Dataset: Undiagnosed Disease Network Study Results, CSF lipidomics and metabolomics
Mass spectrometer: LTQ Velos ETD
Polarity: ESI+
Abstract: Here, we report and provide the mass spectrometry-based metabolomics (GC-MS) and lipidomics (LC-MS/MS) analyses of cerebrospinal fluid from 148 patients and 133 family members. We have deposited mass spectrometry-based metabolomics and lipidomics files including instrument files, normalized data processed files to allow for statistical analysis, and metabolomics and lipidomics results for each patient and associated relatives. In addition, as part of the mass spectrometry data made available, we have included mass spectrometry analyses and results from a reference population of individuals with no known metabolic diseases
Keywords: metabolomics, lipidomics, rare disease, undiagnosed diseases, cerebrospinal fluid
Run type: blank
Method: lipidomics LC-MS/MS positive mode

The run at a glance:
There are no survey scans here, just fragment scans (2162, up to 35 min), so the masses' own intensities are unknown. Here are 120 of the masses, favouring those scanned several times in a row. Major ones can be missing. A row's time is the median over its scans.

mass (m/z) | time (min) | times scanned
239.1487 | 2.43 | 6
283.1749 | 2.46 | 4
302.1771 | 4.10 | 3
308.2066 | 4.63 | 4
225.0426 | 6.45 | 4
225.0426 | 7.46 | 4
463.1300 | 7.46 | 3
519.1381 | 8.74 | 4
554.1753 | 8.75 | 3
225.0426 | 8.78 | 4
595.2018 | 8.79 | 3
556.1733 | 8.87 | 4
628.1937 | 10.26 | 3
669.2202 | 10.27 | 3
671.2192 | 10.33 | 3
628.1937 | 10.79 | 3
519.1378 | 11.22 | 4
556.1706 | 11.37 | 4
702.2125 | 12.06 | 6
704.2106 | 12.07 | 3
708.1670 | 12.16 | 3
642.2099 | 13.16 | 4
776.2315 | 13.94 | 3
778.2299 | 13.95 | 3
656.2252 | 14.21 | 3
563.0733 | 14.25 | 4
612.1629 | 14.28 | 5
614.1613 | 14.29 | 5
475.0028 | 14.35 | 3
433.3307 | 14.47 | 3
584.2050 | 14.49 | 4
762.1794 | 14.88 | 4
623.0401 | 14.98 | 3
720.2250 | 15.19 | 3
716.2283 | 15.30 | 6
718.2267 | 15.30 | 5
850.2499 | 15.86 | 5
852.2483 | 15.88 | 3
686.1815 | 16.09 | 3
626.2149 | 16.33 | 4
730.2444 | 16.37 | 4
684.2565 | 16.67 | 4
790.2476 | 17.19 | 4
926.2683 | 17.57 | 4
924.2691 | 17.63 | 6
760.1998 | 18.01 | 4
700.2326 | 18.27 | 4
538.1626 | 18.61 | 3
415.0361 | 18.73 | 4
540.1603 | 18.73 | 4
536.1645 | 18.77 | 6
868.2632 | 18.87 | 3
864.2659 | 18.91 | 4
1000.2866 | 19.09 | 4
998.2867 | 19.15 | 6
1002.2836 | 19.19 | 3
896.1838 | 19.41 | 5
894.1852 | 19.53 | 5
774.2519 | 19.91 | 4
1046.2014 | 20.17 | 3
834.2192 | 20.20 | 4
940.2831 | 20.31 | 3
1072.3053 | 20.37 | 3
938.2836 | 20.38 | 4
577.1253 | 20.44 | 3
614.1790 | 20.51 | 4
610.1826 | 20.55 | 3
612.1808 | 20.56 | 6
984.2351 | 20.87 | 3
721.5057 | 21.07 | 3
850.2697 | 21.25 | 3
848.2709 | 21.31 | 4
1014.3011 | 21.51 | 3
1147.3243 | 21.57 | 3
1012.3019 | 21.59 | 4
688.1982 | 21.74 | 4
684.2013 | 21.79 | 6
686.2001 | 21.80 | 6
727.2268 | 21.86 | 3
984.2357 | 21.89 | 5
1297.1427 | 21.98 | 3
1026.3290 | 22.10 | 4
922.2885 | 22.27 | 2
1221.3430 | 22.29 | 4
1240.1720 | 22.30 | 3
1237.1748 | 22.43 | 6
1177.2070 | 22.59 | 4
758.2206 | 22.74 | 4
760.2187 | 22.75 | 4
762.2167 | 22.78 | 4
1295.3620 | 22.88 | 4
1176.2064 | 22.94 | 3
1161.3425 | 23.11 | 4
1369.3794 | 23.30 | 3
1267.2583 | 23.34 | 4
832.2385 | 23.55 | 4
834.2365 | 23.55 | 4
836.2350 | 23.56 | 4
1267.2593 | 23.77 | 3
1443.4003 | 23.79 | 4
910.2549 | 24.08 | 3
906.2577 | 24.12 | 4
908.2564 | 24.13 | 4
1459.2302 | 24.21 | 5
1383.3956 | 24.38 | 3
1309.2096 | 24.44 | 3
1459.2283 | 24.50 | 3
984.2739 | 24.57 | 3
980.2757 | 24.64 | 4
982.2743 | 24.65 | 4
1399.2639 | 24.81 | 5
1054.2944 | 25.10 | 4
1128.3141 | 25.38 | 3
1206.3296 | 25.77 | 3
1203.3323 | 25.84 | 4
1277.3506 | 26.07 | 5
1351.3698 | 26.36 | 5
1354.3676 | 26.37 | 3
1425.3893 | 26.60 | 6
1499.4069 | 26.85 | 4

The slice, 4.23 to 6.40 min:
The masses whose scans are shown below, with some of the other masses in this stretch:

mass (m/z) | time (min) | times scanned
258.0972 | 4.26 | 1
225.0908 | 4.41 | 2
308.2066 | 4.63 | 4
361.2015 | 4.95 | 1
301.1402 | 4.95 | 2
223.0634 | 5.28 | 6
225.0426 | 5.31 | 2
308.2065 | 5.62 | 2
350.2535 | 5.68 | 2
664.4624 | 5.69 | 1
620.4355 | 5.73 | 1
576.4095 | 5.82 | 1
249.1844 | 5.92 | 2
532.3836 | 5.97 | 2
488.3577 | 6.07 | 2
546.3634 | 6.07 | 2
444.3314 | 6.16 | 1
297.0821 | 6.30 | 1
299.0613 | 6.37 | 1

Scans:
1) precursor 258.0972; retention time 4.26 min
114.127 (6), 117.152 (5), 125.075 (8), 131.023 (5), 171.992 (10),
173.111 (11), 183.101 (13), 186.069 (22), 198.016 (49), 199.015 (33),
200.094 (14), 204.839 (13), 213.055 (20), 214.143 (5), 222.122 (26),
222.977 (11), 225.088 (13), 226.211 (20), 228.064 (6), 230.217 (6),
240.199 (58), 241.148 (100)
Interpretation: Precursor loses HCl to 222.122. By mass alone: 114.127 C7H16N+.

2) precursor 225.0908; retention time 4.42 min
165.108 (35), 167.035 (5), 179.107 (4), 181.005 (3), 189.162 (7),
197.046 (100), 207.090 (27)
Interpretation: Composition C15H13O2+; not identified further. A better scan would help confirm this. Much of the strong signal is not assigned to this ion.

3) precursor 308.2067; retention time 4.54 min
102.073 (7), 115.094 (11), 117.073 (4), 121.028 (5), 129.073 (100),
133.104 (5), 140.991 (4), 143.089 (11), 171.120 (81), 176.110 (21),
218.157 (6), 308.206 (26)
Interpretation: Candidate ion formulas, none certain: C18H30NOS+, score 0.11.

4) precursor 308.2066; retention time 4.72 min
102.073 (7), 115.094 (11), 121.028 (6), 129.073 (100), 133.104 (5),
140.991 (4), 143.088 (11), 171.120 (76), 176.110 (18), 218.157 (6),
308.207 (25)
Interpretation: Candidate ion formulas, none certain: C18H30NOS+, score 0.09.

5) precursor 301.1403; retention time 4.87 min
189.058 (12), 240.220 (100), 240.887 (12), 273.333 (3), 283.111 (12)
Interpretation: Tentative composition C16H22NaO4+. Another ion of the same compound would help confirm this.

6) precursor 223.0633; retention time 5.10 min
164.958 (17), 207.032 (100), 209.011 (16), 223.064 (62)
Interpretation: Likely siloxane background ion. Estimated probability 0.95.

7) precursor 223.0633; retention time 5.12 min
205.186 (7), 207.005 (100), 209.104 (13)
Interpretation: Likely siloxane background ion. A better scan would help confirm this. Estimated probability 0.93.

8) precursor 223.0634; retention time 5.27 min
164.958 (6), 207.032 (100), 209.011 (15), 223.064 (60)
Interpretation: Likely siloxane background ion. Estimated probability 0.95.

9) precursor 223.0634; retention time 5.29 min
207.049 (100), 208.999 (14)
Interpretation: Likely siloxane background ion. A better scan would help confirm this. Estimated probability 0.93.

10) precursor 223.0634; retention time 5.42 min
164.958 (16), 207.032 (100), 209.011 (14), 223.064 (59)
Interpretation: Likely siloxane background ion. Estimated probability 0.95.

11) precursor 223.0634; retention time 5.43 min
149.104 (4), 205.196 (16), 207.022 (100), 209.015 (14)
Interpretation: Likely siloxane background ion. A better scan would help confirm this. Estimated probability 0.93.

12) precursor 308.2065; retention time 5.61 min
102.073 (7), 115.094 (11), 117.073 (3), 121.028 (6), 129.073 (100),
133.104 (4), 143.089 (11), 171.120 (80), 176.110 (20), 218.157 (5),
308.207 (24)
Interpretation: Candidate ion formulas, none certain: C18H30NOS+, score 0.12.

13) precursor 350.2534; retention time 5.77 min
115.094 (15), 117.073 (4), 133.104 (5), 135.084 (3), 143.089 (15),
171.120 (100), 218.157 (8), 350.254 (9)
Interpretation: Candidate ion formulas, none certain: C21H36NOS+, score 0.51. Top candidate: [M+H]+ of C21H35NOS. Under C21H36NOS+: fragments: 218.157 C11H24NOS+, 171.120 C10H19S+, 143.089 C8H15S+, 133.104 C7H17S+.

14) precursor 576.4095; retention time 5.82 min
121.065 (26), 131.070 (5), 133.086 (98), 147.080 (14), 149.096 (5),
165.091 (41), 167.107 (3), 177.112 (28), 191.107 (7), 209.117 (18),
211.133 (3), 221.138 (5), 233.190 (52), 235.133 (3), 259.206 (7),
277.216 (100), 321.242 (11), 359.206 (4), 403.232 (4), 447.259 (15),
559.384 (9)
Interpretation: [M+NH4]+ of C30H54O9; best candidate, uncertain: Anapoe-X-114, CC(C)(C)CC(C)(C)c1ccc(OCCOCCOCCOCCOCCOCCOCCOCCO)cc1. Estimated probability 0.61. Class: Benzene and substituted derivatives.
Candidates for C30H54O9 [M+NH4]+, with the chance of each:
Anapoe-X-114, CC(C)(C)CC(C)(C)c1ccc(OCCOCCOCCOCCOCCOCCOCCOCCO)cc1 (0.61)
none of these (0.39)
Peaks:
559.384 C30H55O9+ loss of NH3
447.259 C22H39O9+
277.216 C18H29O2+
259.206 C18H27O+
233.190 C16H25O+
221.138 C10H21O5+
209.117 C12H17O3+
191.107 C12H15O2+
177.112 C8H17O4+
165.091 C10H13O2+
149.096 C10H13O+
147.080 C10H11O+
133.086 C6H13O3+
131.070 C6H11O3+
121.065 C8H9O+

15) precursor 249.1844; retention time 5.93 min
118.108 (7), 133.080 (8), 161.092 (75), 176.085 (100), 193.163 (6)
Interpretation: Composition C16H25O2+; not identified further. A better scan would help confirm this.

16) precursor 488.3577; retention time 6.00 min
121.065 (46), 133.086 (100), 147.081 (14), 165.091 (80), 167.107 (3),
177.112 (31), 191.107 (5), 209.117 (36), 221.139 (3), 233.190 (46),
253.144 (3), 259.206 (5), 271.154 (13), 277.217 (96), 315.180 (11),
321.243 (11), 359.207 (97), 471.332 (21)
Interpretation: Likely CC(C)(C)CC(C)(C)c1ccc(OCCOCCOCCOCCOCCOCCO)cc1 (C26H46O7, [M+NH4]+). Estimated probability 0.73. Class: Benzene and substituted derivatives.
Candidates for C26H46O7 [M+NH4]+, with the chance of each:
CC(C)(C)CC(C)(C)c1ccc(OCCOCCOCCOCCOCCOCCO)cc1 (0.73)
none of these (0.27)
Peaks:
471.332 C26H47O7+ loss of NH3
359.207 C18H31O7+ from *c1ccc(OCCOCCOCCOCCOCCOCCO)cc1
315.180 C16H27O6+
271.154 C14H23O5+
259.206 C18H27O+
233.190 C16H25O+ from *CCOc1ccc(C(C)(C)CC(C)(C)C)cc1
209.117 C12H17O3+
191.107 C12H15O2+
165.091 C10H13O2+
147.081 C10H11O+
121.065 C8H9O+

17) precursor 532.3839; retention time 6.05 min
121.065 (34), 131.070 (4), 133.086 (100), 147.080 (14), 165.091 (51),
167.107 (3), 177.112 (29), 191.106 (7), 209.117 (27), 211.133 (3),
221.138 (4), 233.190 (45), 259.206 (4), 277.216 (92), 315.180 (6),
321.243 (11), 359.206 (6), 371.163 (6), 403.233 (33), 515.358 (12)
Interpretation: Likely CC(C)(C)CC(C)(C)c1ccc(OCCOCCOCCOCCOCCOCCOCCO)cc1 (C28H50O8, [M+NH4]+). Estimated probability 0.74. Class: Benzene and substituted derivatives.
Candidates for C28H50O8 [M+NH4]+, with the chance of each:
CC(C)(C)CC(C)(C)c1ccc(OCCOCCOCCOCCOCCOCCOCCO)cc1 (0.74)
none of these (0.26)
Peaks:
515.358 C28H51O8+ loss of NH3
403.233 C20H35O8+ from *c1ccc(OCCOCCOCCOCCOCCOCCOCCO)cc1
359.206 C18H31O7+
315.180 C16H27O6+
277.216 C18H29O2+ from *CCOCCOc1ccc(C(C)(C)CC(C)(C)C)cc1
259.206 C18H27O+
233.190 C16H25O+ from *CCOc1ccc(C(C)(C)CC(C)(C)C)cc1
209.117 C12H17O3+
191.106 C12H15O2+
165.091 C10H13O2+
147.080 C10H11O+
121.065 C8H9O+

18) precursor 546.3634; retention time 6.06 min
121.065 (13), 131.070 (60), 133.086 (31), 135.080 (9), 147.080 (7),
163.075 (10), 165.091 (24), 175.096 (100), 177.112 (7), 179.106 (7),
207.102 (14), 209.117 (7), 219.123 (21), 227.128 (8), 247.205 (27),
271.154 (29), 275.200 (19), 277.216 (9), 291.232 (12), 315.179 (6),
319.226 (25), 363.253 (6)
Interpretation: Candidate ion formulas, none certain: C28H52NO9+, score 0.48.

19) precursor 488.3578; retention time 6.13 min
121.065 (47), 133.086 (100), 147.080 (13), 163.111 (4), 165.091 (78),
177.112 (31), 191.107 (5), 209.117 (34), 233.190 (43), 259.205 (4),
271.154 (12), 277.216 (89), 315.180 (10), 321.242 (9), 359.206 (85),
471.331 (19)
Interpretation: Likely CC(C)(C)CC(C)(C)c1ccc(OCCOCCOCCOCCOCCOCCO)cc1 (C26H46O7, [M+NH4]+). Estimated probability 0.73. Class: Benzene and substituted derivatives.
Candidates for C26H46O7 [M+NH4]+, with the chance of each:
CC(C)(C)CC(C)(C)c1ccc(OCCOCCOCCOCCOCCOCCO)cc1 (0.73)
none of these (0.27)
Peaks:
471.331 C26H47O7+ loss of NH3
359.206 C18H31O7+ from *c1ccc(OCCOCCOCCOCCOCCOCCO)cc1
315.180 C16H27O6+
271.154 C14H23O5+
233.190 C16H25O+ from *CCOc1ccc(C(C)(C)CC(C)(C)C)cc1
209.117 C12H17O3+
191.107 C12H15O2+
165.091 C10H13O2+
147.080 C10H11O+
121.065 C8H9O+

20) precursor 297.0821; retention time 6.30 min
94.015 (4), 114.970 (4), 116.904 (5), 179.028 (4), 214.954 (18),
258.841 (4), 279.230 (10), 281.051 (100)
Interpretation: Likely siloxane background ion. A better scan would help confirm this. Estimated probability 0.93.

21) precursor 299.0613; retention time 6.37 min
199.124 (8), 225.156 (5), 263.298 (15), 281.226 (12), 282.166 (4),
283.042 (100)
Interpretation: Candidate ion formulas, none certain: C13H16ClN2O2S+, score 0.27.

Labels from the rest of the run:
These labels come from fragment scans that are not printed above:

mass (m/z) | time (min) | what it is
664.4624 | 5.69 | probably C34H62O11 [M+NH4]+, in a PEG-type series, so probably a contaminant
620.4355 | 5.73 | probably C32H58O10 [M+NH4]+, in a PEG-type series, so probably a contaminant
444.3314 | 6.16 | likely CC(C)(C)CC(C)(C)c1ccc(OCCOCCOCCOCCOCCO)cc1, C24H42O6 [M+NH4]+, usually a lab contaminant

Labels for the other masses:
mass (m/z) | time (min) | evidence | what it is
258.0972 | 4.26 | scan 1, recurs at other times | not assigned (perhaps background, or a peak's tail)
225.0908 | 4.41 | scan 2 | probably C15H13O2+ (the spectrum may be mixed)
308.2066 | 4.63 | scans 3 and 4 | not assigned
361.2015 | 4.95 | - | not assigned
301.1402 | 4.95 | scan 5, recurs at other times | tentatively C16H22NaO4+ (perhaps background, or a peak's tail)
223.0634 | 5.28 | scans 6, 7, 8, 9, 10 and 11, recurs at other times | probably a siloxane background ion (perhaps background, or a peak's tail)
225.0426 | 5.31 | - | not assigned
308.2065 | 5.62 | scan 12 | not assigned
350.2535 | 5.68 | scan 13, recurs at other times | not assigned (perhaps background, or a peak's tail)
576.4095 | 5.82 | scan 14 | tentatively Anapoe-X-114, C30H54O9 [M+NH4]+, usually a lab contaminant
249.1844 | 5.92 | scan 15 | probably C16H25O2+
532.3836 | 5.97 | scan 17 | likely CC(C)(C)CC(C)(C)c1ccc(OCCOCCOCCOCCOCCOCCOCCO)cc1, C28H50O8 [M+NH4]+, usually a lab contaminant
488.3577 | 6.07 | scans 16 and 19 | likely CC(C)(C)CC(C)(C)c1ccc(OCCOCCOCCOCCOCCOCCO)cc1, C26H46O7 [M+NH4]+, usually a lab contaminant
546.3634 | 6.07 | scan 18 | not assigned
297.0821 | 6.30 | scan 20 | probably a siloxane background ion
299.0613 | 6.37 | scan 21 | not assigned